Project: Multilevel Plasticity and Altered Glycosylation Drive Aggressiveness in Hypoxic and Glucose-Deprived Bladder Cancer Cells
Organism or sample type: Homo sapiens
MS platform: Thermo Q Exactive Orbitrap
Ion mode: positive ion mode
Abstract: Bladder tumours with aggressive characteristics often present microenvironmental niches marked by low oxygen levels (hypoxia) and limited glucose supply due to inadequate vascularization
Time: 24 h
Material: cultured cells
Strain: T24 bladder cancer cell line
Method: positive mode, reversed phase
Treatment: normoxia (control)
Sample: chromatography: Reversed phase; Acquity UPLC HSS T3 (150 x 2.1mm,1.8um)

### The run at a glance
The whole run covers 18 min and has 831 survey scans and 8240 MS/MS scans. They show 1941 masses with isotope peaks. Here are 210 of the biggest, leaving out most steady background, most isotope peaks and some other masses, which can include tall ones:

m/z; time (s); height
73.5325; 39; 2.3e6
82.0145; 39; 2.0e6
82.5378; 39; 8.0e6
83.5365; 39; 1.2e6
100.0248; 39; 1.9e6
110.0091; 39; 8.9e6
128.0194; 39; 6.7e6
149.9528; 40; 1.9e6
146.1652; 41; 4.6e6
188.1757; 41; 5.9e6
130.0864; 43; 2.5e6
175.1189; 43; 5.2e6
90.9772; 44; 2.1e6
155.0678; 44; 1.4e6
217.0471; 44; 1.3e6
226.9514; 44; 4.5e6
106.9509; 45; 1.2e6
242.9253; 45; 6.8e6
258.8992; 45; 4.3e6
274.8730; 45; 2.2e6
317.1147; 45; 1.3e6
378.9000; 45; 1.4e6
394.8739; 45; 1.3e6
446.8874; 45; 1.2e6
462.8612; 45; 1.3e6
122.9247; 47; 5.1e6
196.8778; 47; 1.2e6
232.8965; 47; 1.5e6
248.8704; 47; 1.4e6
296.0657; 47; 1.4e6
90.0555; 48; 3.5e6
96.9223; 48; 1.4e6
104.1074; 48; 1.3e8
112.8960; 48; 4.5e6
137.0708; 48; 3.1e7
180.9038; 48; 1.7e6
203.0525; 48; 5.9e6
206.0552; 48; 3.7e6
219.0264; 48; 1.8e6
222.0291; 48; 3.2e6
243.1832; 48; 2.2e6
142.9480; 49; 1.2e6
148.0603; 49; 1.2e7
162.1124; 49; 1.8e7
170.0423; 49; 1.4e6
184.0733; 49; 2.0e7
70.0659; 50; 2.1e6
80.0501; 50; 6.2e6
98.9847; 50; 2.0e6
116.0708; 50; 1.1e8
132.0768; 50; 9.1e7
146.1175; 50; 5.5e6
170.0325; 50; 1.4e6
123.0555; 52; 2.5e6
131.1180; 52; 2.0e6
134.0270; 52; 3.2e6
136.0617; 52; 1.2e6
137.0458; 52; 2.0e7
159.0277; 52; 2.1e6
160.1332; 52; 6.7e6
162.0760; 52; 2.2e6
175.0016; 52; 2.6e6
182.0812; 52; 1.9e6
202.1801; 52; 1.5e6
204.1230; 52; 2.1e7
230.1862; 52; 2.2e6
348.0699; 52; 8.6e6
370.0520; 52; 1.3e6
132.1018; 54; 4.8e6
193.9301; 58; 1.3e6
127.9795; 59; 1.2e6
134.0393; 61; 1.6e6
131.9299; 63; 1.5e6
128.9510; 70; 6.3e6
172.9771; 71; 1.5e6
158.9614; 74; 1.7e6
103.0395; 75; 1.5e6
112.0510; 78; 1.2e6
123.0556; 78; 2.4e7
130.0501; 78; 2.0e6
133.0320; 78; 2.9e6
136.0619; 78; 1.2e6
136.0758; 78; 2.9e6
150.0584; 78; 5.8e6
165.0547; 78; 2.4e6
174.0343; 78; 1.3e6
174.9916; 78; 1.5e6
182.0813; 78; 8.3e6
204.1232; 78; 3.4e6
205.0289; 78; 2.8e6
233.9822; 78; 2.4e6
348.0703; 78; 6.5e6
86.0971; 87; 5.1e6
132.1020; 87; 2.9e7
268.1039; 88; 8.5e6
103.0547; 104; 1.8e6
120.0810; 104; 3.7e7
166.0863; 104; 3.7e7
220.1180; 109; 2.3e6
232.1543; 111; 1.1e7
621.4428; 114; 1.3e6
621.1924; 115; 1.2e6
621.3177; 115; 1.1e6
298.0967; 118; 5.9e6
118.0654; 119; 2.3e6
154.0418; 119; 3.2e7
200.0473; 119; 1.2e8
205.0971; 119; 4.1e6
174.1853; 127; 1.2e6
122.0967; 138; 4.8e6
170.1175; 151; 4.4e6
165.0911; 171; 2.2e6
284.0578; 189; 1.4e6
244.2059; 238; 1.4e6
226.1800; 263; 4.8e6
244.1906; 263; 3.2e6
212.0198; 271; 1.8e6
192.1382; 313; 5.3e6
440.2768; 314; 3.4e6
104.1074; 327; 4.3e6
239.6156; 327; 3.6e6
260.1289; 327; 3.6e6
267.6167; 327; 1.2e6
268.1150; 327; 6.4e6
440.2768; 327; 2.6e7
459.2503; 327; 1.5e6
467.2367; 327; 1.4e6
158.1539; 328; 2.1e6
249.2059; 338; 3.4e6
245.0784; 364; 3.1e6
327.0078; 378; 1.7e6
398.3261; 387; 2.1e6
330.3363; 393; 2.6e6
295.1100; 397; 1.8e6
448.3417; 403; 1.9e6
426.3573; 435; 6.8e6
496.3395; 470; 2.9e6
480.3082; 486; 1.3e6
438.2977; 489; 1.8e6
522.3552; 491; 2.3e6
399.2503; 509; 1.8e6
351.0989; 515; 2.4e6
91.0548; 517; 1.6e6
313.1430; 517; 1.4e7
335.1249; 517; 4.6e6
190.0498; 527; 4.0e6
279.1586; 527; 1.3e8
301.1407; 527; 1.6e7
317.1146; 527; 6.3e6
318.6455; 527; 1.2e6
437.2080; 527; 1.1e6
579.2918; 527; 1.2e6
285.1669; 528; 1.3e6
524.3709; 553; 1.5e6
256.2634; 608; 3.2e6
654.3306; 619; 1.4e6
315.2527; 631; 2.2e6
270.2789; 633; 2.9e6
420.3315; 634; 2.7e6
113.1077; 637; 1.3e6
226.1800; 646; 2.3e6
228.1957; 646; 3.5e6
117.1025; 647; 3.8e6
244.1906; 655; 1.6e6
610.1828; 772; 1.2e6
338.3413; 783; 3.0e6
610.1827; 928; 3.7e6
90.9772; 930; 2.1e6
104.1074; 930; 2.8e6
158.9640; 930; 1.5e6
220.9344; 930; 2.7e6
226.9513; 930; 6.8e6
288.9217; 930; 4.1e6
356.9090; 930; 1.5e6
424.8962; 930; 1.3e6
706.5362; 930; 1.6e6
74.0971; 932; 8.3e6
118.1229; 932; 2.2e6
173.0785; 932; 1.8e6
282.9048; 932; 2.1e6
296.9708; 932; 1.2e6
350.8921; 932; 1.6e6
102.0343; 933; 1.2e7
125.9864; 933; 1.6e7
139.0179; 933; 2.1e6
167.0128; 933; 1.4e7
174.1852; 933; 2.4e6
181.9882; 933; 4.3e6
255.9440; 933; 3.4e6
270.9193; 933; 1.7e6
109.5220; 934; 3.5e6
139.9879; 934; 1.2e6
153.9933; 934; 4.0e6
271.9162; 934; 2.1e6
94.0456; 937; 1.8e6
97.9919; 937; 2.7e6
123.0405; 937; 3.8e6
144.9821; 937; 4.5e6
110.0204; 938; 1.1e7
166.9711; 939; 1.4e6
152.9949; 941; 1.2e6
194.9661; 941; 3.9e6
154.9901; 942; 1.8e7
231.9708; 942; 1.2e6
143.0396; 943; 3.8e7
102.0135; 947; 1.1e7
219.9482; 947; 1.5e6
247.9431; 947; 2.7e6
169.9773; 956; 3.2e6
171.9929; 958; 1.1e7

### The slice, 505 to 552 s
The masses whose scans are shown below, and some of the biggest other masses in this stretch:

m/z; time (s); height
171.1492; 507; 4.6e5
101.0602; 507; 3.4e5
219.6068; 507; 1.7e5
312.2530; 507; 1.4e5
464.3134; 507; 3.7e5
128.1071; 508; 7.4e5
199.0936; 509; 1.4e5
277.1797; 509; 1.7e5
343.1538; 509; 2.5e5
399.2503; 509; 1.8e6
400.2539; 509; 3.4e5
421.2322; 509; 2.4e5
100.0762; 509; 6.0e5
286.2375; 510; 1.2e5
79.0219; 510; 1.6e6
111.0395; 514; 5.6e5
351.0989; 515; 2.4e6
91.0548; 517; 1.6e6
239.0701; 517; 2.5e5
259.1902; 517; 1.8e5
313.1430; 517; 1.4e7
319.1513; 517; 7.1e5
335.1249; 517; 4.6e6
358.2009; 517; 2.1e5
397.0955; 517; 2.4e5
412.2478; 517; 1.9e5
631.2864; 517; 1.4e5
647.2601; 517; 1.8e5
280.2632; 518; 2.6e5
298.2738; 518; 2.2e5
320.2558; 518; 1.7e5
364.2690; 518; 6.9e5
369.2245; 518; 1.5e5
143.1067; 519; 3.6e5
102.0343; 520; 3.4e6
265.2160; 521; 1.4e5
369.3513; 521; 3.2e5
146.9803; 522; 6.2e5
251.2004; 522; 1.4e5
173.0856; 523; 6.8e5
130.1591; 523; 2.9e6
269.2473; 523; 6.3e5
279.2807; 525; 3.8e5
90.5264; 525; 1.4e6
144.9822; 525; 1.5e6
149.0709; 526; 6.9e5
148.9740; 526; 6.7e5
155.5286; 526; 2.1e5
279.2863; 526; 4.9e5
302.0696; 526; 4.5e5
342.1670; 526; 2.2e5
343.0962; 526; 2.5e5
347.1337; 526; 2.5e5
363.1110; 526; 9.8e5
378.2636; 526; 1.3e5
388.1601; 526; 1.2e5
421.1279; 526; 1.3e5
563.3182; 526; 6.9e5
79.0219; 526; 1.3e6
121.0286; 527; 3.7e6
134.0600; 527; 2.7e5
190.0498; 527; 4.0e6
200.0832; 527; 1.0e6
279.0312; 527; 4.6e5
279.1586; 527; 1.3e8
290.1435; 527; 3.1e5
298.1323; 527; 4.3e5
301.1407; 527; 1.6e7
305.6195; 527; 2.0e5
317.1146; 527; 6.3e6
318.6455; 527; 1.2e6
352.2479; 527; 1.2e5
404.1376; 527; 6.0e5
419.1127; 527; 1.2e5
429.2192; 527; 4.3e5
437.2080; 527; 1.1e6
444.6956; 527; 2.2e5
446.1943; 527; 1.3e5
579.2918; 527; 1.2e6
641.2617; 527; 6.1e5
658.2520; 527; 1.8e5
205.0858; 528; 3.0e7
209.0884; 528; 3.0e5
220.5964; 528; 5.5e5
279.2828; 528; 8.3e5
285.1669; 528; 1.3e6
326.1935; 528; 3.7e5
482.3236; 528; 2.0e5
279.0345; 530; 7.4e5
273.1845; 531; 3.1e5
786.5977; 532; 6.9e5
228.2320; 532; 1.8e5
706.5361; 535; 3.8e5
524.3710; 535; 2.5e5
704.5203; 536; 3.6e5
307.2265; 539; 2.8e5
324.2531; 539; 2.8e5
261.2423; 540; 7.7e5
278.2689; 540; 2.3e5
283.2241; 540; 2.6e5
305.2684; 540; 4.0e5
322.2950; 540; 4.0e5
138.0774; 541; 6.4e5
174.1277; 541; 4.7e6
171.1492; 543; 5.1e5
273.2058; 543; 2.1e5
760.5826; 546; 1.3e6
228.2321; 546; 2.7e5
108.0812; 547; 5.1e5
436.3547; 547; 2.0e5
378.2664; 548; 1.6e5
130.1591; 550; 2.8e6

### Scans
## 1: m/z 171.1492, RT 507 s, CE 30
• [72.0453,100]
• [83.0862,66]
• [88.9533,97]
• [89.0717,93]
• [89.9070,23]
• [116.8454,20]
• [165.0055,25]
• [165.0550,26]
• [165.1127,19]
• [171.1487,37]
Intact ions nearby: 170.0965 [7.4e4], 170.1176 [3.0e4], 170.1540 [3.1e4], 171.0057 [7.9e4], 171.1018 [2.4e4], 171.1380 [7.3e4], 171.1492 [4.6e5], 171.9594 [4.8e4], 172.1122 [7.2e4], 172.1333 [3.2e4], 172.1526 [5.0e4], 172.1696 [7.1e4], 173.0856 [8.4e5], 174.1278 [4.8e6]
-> Likely formula C9H18N2O ([M+H]+, ion C9H19N2O+). Confidence 0.83.
Candidates for C9H18N2O [M+H]+, with the chance of each:
  3-Cyclohexyl-1,1-dimethylurea, CN(C)C(=O)NC1CCCCC1, p=0.30
  something else, p=0.70
Peaks:
  171.1487 = C9H19N2O+ precursor
  89.0717 = C3H9N2O+ loss of C6H10
  83.0862 = C6H11+ loss of C3H8N2O
  72.0453 = C3H6NO+ loss of C6H13N

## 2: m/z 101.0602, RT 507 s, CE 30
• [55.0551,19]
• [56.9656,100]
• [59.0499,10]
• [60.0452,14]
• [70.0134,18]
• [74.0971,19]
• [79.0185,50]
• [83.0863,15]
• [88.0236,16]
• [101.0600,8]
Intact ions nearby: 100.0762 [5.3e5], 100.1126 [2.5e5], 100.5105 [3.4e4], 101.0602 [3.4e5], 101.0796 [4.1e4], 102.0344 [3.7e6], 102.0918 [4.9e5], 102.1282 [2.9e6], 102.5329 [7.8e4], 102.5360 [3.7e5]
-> Likely formula C5H8O2 ([M+H]+, ion C5H9O2+). Some main peaks are unassigned, so the spectrum may be mixed.

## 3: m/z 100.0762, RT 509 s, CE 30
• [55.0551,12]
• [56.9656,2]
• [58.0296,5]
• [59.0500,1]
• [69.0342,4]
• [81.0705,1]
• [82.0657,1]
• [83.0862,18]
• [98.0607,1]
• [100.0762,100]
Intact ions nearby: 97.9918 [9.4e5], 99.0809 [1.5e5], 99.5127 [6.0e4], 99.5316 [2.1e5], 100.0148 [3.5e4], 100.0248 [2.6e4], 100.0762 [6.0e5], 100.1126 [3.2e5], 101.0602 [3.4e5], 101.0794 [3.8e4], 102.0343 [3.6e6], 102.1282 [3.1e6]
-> Ion formula probably C5H10NO+. Confidence 0.88. The spectrum may be mixed.
Peaks:
  100.0762 = C5H10NO+ precursor
  82.0657 = C5H8N+ loss of H2O
  69.0342 = C4H5O+ loss of CH5N
  59.0500 = C3H7O+ loss of C2H3N
  58.0296 = C2H4NO+ loss of C3H6
  55.0551 = C4H7+ loss of CH3NO

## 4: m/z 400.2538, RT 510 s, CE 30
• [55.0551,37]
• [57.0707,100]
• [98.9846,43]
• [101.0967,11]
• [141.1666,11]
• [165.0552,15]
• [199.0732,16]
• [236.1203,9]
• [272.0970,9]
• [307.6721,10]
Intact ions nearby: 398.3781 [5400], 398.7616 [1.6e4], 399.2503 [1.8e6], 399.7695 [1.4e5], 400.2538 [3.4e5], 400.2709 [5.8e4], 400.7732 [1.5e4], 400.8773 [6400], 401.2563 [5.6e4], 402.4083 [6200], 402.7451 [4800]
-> [M+H]+ of C18H39O7P: Tri(butoxyethyl)phosphate, CCCCOCCOP(=O)(OCCOCCCC)OCCOCCCC. Confidence 0.90. Class: Organic phosphoric acids and derivatives. The selected precursor is its M+1 isotope peak.

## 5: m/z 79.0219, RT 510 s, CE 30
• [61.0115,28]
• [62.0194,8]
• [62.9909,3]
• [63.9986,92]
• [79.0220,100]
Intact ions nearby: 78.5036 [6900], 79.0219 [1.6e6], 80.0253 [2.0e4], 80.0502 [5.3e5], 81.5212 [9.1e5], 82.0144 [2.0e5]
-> Ion formula probably C2H7OS+. Confidence 0.90.
Candidates for C2H6OS [M+H]+, with the chance of each:
  Dimethyl sulfoxide, C[S+](C)[O-], p=0.41
  2-Mercaptoethanol, OCCS, p=0.04
  something else, p=0.55
Peaks:
  79.0220 = C2H7OS+ precursor
  61.0115 = C2H5S+ loss of H2O

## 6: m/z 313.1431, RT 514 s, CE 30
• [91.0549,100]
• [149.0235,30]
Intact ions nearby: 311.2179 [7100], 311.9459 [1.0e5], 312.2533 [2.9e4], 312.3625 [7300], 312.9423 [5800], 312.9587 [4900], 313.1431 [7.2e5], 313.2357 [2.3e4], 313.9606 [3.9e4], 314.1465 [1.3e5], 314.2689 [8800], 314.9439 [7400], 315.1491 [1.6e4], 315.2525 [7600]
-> Likely Benzyl butyl phthalate, CCCCOC(=O)c1ccccc1C(=O)OCc1ccccc1 or a close isomer (C19H20O4, [M+H]+). Confidence 0.86. Class: Benzene and substituted derivatives.
Peaks:
  149.0235 = C8H5O3+
  91.0549 = C7H7+

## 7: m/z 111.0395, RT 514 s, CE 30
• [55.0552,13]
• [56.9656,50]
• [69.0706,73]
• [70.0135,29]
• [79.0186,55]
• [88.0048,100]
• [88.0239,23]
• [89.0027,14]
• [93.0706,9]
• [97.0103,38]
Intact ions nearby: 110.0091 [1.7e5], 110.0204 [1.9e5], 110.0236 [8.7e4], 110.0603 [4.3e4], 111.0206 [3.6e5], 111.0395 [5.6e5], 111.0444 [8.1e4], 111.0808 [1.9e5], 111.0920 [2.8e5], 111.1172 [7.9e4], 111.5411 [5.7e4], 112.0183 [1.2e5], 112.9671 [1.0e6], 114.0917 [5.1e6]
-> Not annotated. The spectrum may be mixed.

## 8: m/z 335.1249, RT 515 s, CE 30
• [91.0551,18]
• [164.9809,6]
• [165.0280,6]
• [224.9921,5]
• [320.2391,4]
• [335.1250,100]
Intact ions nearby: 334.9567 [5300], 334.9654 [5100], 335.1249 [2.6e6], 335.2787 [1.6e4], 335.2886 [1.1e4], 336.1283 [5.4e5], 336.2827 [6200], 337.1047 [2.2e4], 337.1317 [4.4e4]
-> Comes out with scan 6, and the two masses fit one molecule, C19H20O4, as [M+H]+ there and [M+Na]+ here. The ion is then C19H20NaO4+.

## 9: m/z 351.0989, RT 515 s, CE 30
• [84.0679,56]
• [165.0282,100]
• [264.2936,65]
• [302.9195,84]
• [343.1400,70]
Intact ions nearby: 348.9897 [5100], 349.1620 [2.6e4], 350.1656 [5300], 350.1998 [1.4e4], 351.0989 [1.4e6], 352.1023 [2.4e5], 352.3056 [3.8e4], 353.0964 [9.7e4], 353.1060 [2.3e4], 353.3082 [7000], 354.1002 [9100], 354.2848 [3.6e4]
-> Comes out with scan 6, and the two masses fit one molecule, C19H20O4, as [M+H]+ there and [M+K]+ here. That would make the ion C19H20KO4+.

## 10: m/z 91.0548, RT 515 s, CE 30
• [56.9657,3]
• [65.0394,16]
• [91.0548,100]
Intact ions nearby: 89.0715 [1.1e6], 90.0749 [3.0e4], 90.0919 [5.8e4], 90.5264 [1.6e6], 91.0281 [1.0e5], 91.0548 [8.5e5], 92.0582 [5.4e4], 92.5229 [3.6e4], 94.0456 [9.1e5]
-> Appears at about the same time as scan 6, whose fragments include this mass, so it may be a piece broken off in the ion source. Going by this scan only: Ion formula probably C7H7+. Confidence 0.77. The spectrum may be mixed.
Peaks:
  91.0548 = C7H7+ precursor
  65.0394 = C5H5+ loss of C2H2

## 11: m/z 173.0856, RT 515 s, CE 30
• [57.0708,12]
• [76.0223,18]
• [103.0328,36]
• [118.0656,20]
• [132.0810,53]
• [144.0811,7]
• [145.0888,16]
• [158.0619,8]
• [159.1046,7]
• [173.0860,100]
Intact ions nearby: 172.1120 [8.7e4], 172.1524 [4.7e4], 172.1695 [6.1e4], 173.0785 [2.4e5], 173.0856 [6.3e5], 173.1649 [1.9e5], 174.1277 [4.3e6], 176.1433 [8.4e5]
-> Ion formula probably C6H13N4S+.

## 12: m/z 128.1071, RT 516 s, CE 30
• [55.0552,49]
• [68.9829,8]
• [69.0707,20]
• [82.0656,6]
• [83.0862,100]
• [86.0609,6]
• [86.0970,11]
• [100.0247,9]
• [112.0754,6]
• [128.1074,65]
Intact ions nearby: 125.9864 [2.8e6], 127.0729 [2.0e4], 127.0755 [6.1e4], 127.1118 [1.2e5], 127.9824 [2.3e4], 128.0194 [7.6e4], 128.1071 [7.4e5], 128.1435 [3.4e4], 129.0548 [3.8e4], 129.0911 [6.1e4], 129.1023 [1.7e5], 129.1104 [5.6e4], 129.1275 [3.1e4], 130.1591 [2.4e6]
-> Tentatively N-Cyclohexylformamide, O=CNC1CCCCC1 (C7H13NO, [M+H]+). Confidence 0.54.
Candidates for C7H13NO [M+H]+, with the chance of each:
  N-Cyclohexylformamide, O=CNC1CCCCC1, p=0.54
  Cyclohexanecarboxamide, NC(=O)C1CCCCC1, p=0.04
  something else, p=0.42
Peaks:
  128.1074 = C7H14NO+ precursor
  112.0754 = C6H10NO+ loss of CH4
  86.0970 = C5H12N+ loss of C2H2O
  86.0609 = C4H8NO+ loss of C3H6
  83.0862 = C6H11+ loss of CH3NO
  82.0656 = C5H8N+ loss of C2H6O
  69.0707 = C5H9+ loss of C2H5NO
  55.0552 = C4H7+ loss of C3H7NO

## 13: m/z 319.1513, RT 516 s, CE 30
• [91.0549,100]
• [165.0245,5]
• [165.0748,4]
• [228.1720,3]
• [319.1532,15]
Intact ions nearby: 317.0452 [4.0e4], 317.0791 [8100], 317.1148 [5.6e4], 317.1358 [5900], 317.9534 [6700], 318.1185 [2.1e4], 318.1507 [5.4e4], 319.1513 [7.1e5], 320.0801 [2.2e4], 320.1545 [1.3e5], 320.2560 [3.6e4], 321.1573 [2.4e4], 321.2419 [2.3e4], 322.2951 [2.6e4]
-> Fragments with one fitting formula: 91.0549 C7H7+. Commonly read as 91.0549 (benzyl or tropylium), though other structures fit.

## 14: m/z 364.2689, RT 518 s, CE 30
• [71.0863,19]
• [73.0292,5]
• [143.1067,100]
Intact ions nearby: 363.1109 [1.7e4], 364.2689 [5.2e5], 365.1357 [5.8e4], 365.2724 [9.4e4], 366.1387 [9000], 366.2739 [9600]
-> Likely formula C18H34O6 ([M+NH4]+, ion C18H38NO6+). Confidence 0.88.
Candidates for C18H34O6 [M+NH4]+, with the chance of each:
  CCC(CC)C(=O)OCCOCCOCCOC(=O)C(CC)CC, p=0.10
  CCC(C)(C)C(=O)OCCOCCOCCOC(=O)C(C)(C)CC, p=0.07
  something else, p=0.83
Peaks:
  143.1067 = C8H15O2+
  73.0292 = C3H5O2+
  71.0863 = C5H11+

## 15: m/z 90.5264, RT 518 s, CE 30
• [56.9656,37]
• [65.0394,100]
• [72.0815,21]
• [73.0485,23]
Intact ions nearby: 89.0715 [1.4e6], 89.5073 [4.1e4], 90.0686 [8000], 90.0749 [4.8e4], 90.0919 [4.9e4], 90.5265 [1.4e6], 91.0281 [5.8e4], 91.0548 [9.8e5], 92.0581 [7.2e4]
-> No annotation.

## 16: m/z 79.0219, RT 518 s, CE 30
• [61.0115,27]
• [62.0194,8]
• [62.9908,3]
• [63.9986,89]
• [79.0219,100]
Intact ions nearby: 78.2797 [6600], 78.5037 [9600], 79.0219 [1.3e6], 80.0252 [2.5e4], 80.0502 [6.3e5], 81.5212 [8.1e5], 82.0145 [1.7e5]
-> Ion formula probably C2H7OS+. Confidence 0.90.
Candidates for C2H6OS [M+H]+, with the chance of each:
  Dimethyl sulfoxide, C[S+](C)[O-], p=0.41
  2-Mercaptoethanol, OCCS, p=0.04
  something else, p=0.55
Peaks:
  79.0219 = C2H7OS+ precursor
  61.0115 = C2H5S+ loss of H2O

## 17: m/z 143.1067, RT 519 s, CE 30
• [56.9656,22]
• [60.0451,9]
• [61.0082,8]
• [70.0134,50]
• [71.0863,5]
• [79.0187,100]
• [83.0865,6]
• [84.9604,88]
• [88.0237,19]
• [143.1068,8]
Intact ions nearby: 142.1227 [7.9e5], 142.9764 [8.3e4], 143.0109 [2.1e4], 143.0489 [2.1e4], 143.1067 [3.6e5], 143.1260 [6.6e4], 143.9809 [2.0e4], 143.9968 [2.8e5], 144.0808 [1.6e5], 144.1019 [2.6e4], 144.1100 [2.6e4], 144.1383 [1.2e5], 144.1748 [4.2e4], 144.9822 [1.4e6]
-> Ion formula probably C8H15O2+. The call may need more than this one scan. Some main peaks are unassigned, so the spectrum may be mixed.

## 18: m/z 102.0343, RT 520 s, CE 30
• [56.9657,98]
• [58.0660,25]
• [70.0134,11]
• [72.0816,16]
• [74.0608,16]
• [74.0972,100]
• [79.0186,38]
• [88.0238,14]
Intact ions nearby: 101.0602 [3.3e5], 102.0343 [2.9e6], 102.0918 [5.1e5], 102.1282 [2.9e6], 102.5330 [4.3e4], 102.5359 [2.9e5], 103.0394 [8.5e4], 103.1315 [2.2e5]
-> No annotation. The spectrum may be mixed.

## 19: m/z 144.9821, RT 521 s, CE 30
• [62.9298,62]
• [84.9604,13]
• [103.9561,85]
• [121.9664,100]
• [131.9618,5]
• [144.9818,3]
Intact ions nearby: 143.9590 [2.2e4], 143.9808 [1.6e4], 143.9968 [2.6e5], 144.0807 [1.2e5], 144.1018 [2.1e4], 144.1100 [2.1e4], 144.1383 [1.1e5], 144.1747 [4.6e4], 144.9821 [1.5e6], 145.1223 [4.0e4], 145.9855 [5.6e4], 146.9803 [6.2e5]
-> Likely inorganic or metal-containing ion. Confidence 0.80.

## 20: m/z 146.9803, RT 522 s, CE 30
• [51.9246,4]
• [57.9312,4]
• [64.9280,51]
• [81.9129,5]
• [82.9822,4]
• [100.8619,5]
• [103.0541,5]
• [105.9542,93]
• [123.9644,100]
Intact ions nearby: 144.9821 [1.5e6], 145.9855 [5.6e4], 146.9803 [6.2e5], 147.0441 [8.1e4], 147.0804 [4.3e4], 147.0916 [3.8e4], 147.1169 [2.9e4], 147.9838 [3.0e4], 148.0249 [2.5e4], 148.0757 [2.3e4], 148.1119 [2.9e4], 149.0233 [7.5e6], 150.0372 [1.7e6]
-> Likely inorganic or metal-containing ion. Confidence 0.80.

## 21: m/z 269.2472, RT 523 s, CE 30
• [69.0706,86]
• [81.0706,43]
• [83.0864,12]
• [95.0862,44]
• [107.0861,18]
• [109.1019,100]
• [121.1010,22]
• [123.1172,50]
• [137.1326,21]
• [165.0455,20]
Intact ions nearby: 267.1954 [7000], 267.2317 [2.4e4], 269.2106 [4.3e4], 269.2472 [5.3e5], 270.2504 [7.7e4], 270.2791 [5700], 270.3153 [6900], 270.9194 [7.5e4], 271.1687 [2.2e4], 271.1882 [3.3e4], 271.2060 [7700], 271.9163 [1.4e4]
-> The ion is C17H33O2+. Confidence 1.00.
Peaks:
  137.1326 = C10H17+
  123.1172 = C9H15+
  121.1010 = C9H13+
  109.1019 = C8H13+
  107.0861 = C8H11+
  95.0862 = C7H11+
  83.0864 = C6H11+
  81.0706 = C6H9+
  69.0706 = C5H9+

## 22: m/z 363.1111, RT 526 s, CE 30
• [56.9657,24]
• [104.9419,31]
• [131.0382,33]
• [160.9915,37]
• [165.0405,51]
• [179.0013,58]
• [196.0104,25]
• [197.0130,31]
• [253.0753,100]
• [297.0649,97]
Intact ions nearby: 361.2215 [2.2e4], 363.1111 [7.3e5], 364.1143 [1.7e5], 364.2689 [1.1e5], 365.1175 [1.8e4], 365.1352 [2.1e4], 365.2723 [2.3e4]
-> Ranked ion formulas (unconfirmed): C15H23O8S+ 0.32.

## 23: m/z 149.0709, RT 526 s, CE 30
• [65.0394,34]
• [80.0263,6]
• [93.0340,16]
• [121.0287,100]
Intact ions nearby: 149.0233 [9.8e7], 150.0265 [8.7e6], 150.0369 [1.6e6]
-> Ion formula probably C8H9N2O+. The spectrum may be mixed.

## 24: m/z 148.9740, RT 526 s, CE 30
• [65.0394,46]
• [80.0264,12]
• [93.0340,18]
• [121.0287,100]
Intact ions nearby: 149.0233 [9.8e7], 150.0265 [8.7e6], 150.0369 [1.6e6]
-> Unassigned. The spectrum may be mixed.

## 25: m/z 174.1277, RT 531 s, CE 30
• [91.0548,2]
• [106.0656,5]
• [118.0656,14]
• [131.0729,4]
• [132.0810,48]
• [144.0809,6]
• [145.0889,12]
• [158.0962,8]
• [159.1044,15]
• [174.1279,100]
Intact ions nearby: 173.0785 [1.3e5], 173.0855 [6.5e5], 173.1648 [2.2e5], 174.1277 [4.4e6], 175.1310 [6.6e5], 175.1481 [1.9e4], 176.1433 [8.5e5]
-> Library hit: 2,2,4-Trimethyl-1,2-dihydroquinoline; C12H15N; [M+H]+; c1cccc2c1NC(C)(C)C=C2C. Compound class: Organoheterocyclic compounds / Quinolines and derivatives.
Peaks:
  174.1279 = C12H16N+ precursor
  159.1044 = C11H13N+•
  158.0962 = C11H12N+ loss of CH4
  145.0889 = C10H11N+•
  144.0809 = C10H10N+ loss of C2H6
  132.0810 = C9H10N+ loss of C3H6
  118.0656 = C8H8N+ loss of C4H8

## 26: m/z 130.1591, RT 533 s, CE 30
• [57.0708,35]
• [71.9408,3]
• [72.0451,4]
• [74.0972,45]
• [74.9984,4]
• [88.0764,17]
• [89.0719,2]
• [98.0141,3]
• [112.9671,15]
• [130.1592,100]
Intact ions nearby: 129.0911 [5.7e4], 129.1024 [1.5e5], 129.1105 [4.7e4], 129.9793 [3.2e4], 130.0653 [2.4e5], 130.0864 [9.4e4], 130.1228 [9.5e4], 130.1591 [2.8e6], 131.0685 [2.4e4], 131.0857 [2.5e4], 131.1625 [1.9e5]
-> The ion is C8H20N+. Confidence 0.99. Class: Organonitrogen compounds.
Peaks:
  130.1592 = C8H20N+ precursor
  74.0972 = C4H12N+ loss of C4H8
  57.0708 = C4H9+ loss of C4H11N

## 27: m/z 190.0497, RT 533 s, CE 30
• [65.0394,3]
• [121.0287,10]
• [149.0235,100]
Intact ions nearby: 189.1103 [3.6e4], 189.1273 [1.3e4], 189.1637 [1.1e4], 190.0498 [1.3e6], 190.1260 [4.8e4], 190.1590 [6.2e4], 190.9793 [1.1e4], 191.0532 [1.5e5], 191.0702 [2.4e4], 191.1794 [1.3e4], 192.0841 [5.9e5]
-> The ion is C10H8NO3+. Confidence 0.99.
Peaks:
  149.0235 = C8H5O3+ loss of C2H3N
  121.0287 = C7H5O2+ loss of C3H3NO

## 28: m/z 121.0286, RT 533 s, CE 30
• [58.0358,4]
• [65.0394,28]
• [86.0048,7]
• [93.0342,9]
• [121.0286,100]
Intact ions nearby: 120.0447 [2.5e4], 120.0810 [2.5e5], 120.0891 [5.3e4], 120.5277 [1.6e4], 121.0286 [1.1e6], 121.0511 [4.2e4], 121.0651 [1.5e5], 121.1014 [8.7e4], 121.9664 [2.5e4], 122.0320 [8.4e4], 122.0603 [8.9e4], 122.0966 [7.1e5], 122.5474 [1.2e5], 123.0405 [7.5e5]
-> Elutes with scan 27, whose fragments include this mass, so it may be a piece broken off in the ion source. Without that clue: The ion is C7H5O2+. Confidence 0.98.
Candidates for C7H4O2 [M+H]+, with the chance of each:
  cyclopenta[b]furan-2-one, O=C1C=C2C=CC=C2O1, p=0.12
  3,7-dioxatricyclo[4.3.0.02,4]nona-1,5,8-triene, C1=c2occc2=C2OC12, p=0.06
  2-hydroxybicyclo[2.2.1]hepta-1,3,5-trien-7-one, O=C1C2=CC(O)=C1C=C2, p=0.04
  something else, p=0.78
Peaks:
  121.0286 = C7H5O2+ precursor
  93.0342 = C6H5O+ loss of CO
  65.0394 = C5H5+ loss of C2O2

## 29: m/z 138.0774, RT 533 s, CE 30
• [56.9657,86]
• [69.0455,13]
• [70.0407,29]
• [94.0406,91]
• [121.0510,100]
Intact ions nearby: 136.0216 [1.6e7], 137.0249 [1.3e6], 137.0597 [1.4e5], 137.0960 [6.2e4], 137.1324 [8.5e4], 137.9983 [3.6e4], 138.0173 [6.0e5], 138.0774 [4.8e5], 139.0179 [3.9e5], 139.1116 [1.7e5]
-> The ion is C5H8N5+. Confidence 1.00.
Peaks:
  121.0510 = C5H5N4+ loss of NH3
  94.0406 = C4H4N3+ loss of CH4N2
  69.0455 = C3H5N2+ loss of C2H3N3

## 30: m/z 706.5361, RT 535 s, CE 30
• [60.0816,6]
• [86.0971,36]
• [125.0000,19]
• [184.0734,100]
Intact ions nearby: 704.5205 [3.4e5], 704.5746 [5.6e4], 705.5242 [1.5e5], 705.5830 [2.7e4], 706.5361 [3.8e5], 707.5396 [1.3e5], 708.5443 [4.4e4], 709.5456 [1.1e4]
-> Lipid: PC 30:0 (C38H76NO8P, [M+H]+).
Peaks:
  184.0734 = C5H15NO4P+
  125.0000 = C2H6O4P+
  86.0971 = C5H12N+
  60.0816 = C3H10N+

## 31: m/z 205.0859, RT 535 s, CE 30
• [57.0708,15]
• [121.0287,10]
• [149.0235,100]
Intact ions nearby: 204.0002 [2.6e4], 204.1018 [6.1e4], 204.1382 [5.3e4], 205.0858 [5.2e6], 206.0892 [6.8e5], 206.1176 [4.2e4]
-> The ion is C12H13O3+. Confidence 1.00.
Candidates for C12H14O4 [M+H-H2O]+, with the chance of each:
  Monobutyl phthalate, CCCCOC(=O)c1ccccc1C(=O)O, p=0.27
  something else, p=0.73
Peaks:
  149.0235 = C8H5O3+ loss of C4H8
  121.0287 = C7H5O2+ loss of C5H8O
  57.0708 = C4H9+

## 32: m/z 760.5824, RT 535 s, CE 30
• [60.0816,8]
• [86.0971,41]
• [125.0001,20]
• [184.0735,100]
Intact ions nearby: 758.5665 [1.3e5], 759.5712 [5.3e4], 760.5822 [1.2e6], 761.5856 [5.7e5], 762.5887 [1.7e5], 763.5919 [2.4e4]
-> [M+H]+ of PC 34:1, C42H82NO8P (rule-based lipid annotation). Sum composition; the individual chains are not resolved.
Peaks:
  184.0735 = C5H15NO4P+
  125.0001 = C2H6O4P+
  86.0971 = C5H12N+
  60.0816 = C3H10N+

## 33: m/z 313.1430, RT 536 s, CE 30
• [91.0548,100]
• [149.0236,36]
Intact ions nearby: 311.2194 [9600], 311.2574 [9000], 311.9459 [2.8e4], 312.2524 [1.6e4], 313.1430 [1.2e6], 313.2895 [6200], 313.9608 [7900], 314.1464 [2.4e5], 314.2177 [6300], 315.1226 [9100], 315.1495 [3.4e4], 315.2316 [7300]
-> [M+H]+ of C19H20O4: Benzyl butyl phthalate, CCCCOC(=O)c1ccccc1C(=O)OCc1ccccc1, or an isomer much like it. Confidence 0.96. Class: Benzene and substituted derivatives.
Peaks:
  149.0236 = C8H5O3+
  91.0548 = C7H7+

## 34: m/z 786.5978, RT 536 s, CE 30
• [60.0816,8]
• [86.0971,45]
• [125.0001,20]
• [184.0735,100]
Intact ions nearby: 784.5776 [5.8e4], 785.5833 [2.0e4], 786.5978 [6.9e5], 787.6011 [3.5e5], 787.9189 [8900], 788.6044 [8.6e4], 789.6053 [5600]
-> phosphatidylcholine; PC 36:2; C44H84NO8P; [M+H]+.
Peaks:
  184.0735 = C5H15NO4P+
  125.0001 = C2H6O4P+
  86.0971 = C5H12N+
  60.0816 = C3H10N+

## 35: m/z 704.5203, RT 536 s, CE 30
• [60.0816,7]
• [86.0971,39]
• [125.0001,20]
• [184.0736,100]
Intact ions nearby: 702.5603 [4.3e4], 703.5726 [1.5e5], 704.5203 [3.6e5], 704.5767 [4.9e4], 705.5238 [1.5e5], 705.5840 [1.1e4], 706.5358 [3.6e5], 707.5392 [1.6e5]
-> PC 30:1, C38H74NO8P, [M+H]+; phosphatidylcholine by its class-specific fragments. Sum composition; the individual chains are not resolved.
Peaks:
  184.0736 = C5H15NO4P+
  125.0001 = C2H6O4P+
  86.0971 = C5H12N+
  60.0816 = C3H10N+

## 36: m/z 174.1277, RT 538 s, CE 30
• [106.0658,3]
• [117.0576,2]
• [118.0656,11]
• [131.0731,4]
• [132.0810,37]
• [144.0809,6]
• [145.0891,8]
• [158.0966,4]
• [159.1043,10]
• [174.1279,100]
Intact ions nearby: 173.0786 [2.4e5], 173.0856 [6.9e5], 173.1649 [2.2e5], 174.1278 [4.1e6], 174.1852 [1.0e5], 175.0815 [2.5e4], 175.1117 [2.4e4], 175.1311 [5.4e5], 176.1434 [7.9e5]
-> Putatively 2,2,4-Trimethyl-1,2-dihydroquinoline (C12H15N, [M+H]+): CC1=CC(C)(C)Nc2ccccc21. Belongs to Quinolines and derivatives.
Peaks:
  174.1279 = C12H16N+ precursor
  159.1043 = C11H13N+•
  158.0966 = C11H12N+ loss of CH4
  145.0891 = C10H11N+•
  144.0809 = C10H10N+ loss of C2H6
  132.0810 = C9H10N+ loss of C3H6
  118.0656 = C8H8N+ loss of C4H8

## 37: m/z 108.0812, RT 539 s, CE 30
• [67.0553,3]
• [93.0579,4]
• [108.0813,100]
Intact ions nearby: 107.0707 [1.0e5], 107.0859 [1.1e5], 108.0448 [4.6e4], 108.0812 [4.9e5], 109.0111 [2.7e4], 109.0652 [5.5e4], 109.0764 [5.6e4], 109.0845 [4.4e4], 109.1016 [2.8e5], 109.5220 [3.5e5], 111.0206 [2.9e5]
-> The ion is C7H10N+. Confidence 1.00.
Peaks:
  108.0813 = C7H10N+ precursor
  93.0579 = C6H7N+•
  67.0553 = C5H7+ loss of C2H3N

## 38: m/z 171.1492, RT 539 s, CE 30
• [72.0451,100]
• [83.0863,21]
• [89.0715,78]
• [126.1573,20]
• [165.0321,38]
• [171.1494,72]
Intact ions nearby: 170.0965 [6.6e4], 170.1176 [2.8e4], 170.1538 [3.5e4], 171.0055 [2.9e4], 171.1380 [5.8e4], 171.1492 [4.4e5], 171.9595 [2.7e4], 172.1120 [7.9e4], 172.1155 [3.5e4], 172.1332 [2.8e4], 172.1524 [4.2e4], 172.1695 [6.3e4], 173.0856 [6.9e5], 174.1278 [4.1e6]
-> Likely formula C9H18N2O ([M+H]+, ion C9H19N2O+). Confidence 0.91.
Candidates for C9H18N2O [M+H]+, with the chance of each:
  3-Cyclohexyl-1,1-dimethylurea, CN(C)C(=O)NC1CCCCC1, p=0.38
  something else, p=0.62
Peaks:
  171.1494 = C9H19N2O+ precursor
  89.0715 = C3H9N2O+ loss of C6H10
  83.0863 = C6H11+ loss of C3H8N2O
  72.0451 = C3H6NO+ loss of C6H13N

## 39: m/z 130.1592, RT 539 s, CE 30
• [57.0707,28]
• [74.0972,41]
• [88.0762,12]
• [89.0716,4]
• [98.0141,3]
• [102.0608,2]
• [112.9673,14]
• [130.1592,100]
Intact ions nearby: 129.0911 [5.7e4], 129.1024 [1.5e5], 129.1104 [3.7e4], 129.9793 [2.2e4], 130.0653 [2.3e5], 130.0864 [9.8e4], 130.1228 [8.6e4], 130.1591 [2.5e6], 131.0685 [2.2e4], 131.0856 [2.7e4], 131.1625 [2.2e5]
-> The ion is C8H20N+. Confidence 0.99. Class: Organonitrogen compounds.
Peaks:
  130.1592 = C8H20N+ precursor
  74.0972 = C4H12N+ loss of C4H8
  57.0707 = C4H9+ loss of C4H11N

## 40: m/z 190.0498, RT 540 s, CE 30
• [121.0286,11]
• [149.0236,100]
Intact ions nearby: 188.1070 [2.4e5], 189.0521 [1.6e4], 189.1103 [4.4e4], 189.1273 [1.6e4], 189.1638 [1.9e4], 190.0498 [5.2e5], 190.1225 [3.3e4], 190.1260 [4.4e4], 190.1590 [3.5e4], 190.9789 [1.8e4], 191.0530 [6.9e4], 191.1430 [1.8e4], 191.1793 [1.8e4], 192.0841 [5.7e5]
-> The ion is C10H8NO3+. Confidence 0.99.
Peaks:
  149.0236 = C8H5O3+ loss of C2H3N
  121.0286 = C7H5O2+ loss of C3H3NO

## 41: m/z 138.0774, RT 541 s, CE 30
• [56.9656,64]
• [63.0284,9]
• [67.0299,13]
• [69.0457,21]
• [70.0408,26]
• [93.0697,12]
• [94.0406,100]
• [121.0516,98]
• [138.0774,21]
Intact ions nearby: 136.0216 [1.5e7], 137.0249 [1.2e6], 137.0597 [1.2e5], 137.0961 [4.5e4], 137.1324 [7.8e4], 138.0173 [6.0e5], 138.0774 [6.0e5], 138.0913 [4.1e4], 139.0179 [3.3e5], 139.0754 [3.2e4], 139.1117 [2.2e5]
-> The ion is C5H8N5+. Confidence 1.00.
Peaks:
  138.0774 = C5H8N5+ precursor
  121.0516 = C5H5N4+ loss of NH3
  94.0406 = C4H4N3+ loss of CH4N2
  69.0457 = C3H5N2+ loss of C2H3N3
  67.0299 = C3H3N2+ loss of C2H5N3

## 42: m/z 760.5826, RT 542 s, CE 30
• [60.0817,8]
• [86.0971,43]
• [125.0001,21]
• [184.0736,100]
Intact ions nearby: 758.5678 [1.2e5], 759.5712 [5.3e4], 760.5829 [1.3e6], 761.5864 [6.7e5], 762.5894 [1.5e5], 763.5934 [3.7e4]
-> Level 3: PC 34:1 | C42H82NO8P | [M+H]+.
Peaks:
  184.0736 = C5H15NO4P+
  125.0001 = C2H6O4P+
  86.0971 = C5H12N+
  60.0817 = C3H10N+

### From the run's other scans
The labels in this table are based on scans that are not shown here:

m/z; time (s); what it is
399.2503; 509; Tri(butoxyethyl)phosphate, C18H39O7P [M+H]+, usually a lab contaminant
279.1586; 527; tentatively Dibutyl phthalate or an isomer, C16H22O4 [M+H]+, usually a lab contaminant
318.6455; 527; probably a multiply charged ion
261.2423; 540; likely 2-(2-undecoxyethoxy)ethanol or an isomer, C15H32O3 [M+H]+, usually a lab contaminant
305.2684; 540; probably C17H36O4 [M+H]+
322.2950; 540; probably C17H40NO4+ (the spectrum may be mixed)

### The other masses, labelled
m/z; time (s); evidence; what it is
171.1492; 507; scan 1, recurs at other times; probably C9H18N2O [M+H]+ (perhaps background, or a peak's tail)
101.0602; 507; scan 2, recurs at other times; probably C5H8O2 [M+H]+ (the spectrum may be mixed) (perhaps background, or a peak's tail)
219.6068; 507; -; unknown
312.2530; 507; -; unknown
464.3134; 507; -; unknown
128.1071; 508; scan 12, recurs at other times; tentatively N-Cyclohexylformamide, C7H13NO [M+H]+ (perhaps background, or a peak's tail)
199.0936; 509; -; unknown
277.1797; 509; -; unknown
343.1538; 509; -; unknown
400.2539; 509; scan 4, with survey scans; probably an isotope peak of 399.2503
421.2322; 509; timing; probably [M+Na]+ of the molecule that gives 399.2503 (Tri(butoxyethyl)phosphate), usually a lab contaminant
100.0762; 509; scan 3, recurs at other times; tentatively C5H10NO+ (the spectrum may be mixed) (perhaps background, or a peak's tail)
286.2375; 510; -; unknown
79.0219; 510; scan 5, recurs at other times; tentatively C2H7OS+ (perhaps background, or a peak's tail)
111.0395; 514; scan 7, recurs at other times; unknown (perhaps background, or a peak's tail)
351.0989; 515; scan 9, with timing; probably [M+K]+ of the molecule that gives 313.1430 (likely Benzyl butyl phthalate or an isomer), usually a lab contaminant
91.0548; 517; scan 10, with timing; C7H7+, probably an in-source fragment of the molecule that gives 313.1430 (likely Benzyl butyl phthalate or an isomer), usually a lab contaminant
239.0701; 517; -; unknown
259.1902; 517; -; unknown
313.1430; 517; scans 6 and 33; likely Benzyl butyl phthalate or an isomer, C19H20O4 [M+H]+, usually a lab contaminant
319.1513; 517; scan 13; unknown
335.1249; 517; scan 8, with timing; probably [M+Na]+ of the molecule that gives 313.1430 (likely Benzyl butyl phthalate or an isomer), usually a lab contaminant
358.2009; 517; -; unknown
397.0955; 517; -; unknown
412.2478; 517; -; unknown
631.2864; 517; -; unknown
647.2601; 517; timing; probably [2M+Na]+ of the molecule that gives 313.1430 (likely Benzyl butyl phthalate or an isomer), usually a lab contaminant
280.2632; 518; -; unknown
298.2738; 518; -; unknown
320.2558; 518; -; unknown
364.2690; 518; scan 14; probably C18H34O6 [M+NH4]+
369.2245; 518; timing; probably [M+Na]+ of the molecule that gives 364.2690 (C18H34O6)
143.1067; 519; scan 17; tentatively C8H15O2+ (the spectrum may be mixed)
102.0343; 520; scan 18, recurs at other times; unknown (perhaps background, or a peak's tail)
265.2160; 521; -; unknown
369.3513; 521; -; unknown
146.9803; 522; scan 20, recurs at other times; probably an inorganic or metal-containing ion (perhaps background, or a peak's tail)
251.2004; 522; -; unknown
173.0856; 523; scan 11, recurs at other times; tentatively C6H13N4S+ (perhaps background, or a peak's tail)
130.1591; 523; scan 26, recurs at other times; C8H20N+ (perhaps background, or a peak's tail)
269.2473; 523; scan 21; C17H33O2+
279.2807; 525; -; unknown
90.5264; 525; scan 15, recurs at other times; unknown (perhaps background, or a peak's tail)
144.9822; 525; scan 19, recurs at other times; probably an inorganic or metal-containing ion (perhaps background, or a peak's tail)
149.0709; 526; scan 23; tentatively C8H9N2O+ (the spectrum may be mixed)
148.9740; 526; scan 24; unknown
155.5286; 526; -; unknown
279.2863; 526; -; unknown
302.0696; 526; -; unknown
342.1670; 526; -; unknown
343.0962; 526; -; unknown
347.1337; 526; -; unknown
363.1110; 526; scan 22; unknown
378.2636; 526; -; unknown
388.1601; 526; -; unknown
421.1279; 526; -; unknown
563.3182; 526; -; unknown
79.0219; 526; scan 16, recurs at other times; tentatively C2H7OS+ (perhaps background, or a peak's tail)
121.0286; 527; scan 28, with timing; C7H5O2+, probably an in-source fragment of the molecule that gives 190.0498 (C10H8NO3+)
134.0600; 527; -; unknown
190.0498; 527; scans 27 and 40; C10H8NO3+
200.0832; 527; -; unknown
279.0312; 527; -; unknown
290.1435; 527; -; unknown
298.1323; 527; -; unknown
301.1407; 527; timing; probably [M+Na]+ of the molecule that gives 279.1586 (tentatively Dibutyl phthalate or an isomer), usually a lab contaminant
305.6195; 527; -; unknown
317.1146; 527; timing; probably [M+K]+ of the molecule that gives 279.1586 (tentatively Dibutyl phthalate or an isomer), usually a lab contaminant
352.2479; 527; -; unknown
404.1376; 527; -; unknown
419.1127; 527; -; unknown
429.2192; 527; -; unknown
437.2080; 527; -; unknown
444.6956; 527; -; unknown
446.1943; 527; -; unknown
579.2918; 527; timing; probably [2M+Na]+ of the molecule that gives 279.1586 (tentatively Dibutyl phthalate or an isomer), usually a lab contaminant
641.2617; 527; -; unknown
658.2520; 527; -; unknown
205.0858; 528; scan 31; C12H13O3+
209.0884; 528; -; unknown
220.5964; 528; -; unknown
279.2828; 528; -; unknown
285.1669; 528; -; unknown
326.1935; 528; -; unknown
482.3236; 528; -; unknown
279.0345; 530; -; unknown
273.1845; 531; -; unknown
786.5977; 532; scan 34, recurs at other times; PC 36:2, C44H84NO8P [M+H]+ (perhaps background, or a peak's tail)
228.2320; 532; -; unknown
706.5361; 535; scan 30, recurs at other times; PC 30:0, C38H76NO8P [M+H]+ (perhaps background, or a peak's tail)
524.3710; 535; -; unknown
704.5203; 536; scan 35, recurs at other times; PC 30:1, C38H74NO8P [M+H]+ (perhaps background, or a peak's tail)
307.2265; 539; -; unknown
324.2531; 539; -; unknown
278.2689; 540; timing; probably [M+NH4]+ of the molecule that gives 261.2423 (likely 2-(2-undecoxyethoxy)ethanol or an isomer), usually a lab contaminant
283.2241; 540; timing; probably [M+Na]+ of the molecule that gives 261.2423 (likely 2-(2-undecoxyethoxy)ethanol or an isomer), usually a lab contaminant
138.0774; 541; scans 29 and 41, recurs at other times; C5H8N5+ (perhaps background, or a peak's tail)
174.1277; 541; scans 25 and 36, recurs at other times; putatively 2,2,4-Trimethyl-1,2-dihydroquinoline, C12H15N [M+H]+, usually a lab contaminant (perhaps background, or a peak's tail)
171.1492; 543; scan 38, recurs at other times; probably C9H18N2O [M+H]+ (perhaps background, or a peak's tail)
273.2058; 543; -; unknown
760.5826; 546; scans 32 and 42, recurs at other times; PC 34:1, C42H82NO8P [M+H]+ (perhaps background, or a peak's tail)
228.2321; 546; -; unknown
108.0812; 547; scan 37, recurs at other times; C7H10N+ (perhaps background, or a peak's tail)
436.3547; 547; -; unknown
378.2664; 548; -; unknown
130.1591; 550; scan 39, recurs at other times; C8H20N+ (perhaps background, or a peak's tail)

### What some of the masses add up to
- At 509 s, 2 masses probably come from one molecule, Tri(butoxyethyl)phosphate (C18H39O7P), usually a lab contaminant: 399.2503 [M+H]+ and 421.2322 [M+Na]+.
- At 517 s, 5 masses probably come from one molecule, likely Benzyl butyl phthalate or an isomer (C19H20O4), usually a lab contaminant: 313.1430 [M+H]+, 335.1249 [M+Na]+, 351.0989 [M+K]+, 647.2601 [2M+Na]+ and 91.0548 fragment.
- At 518 s, 2 masses probably come from one molecule, C18H34O6: 364.2690 [M+NH4]+ and 369.2245 [M+Na]+.
- At 527 s, 4 masses probably come from one molecule, tentatively Dibutyl phthalate or an isomer (C16H22O4), usually a lab contaminant: 279.1586 [M+H]+, 301.1407 [M+Na]+, 317.1146 [M+K]+ and 579.2918 [2M+Na]+.
- At 540 s, 3 masses probably come from one molecule, likely 2-(2-undecoxyethoxy)ethanol or an isomer (C15H32O3), usually a lab contaminant: 261.2423 [M+H]+, 283.2241 [M+Na]+ and 278.2689 [M+NH4]+.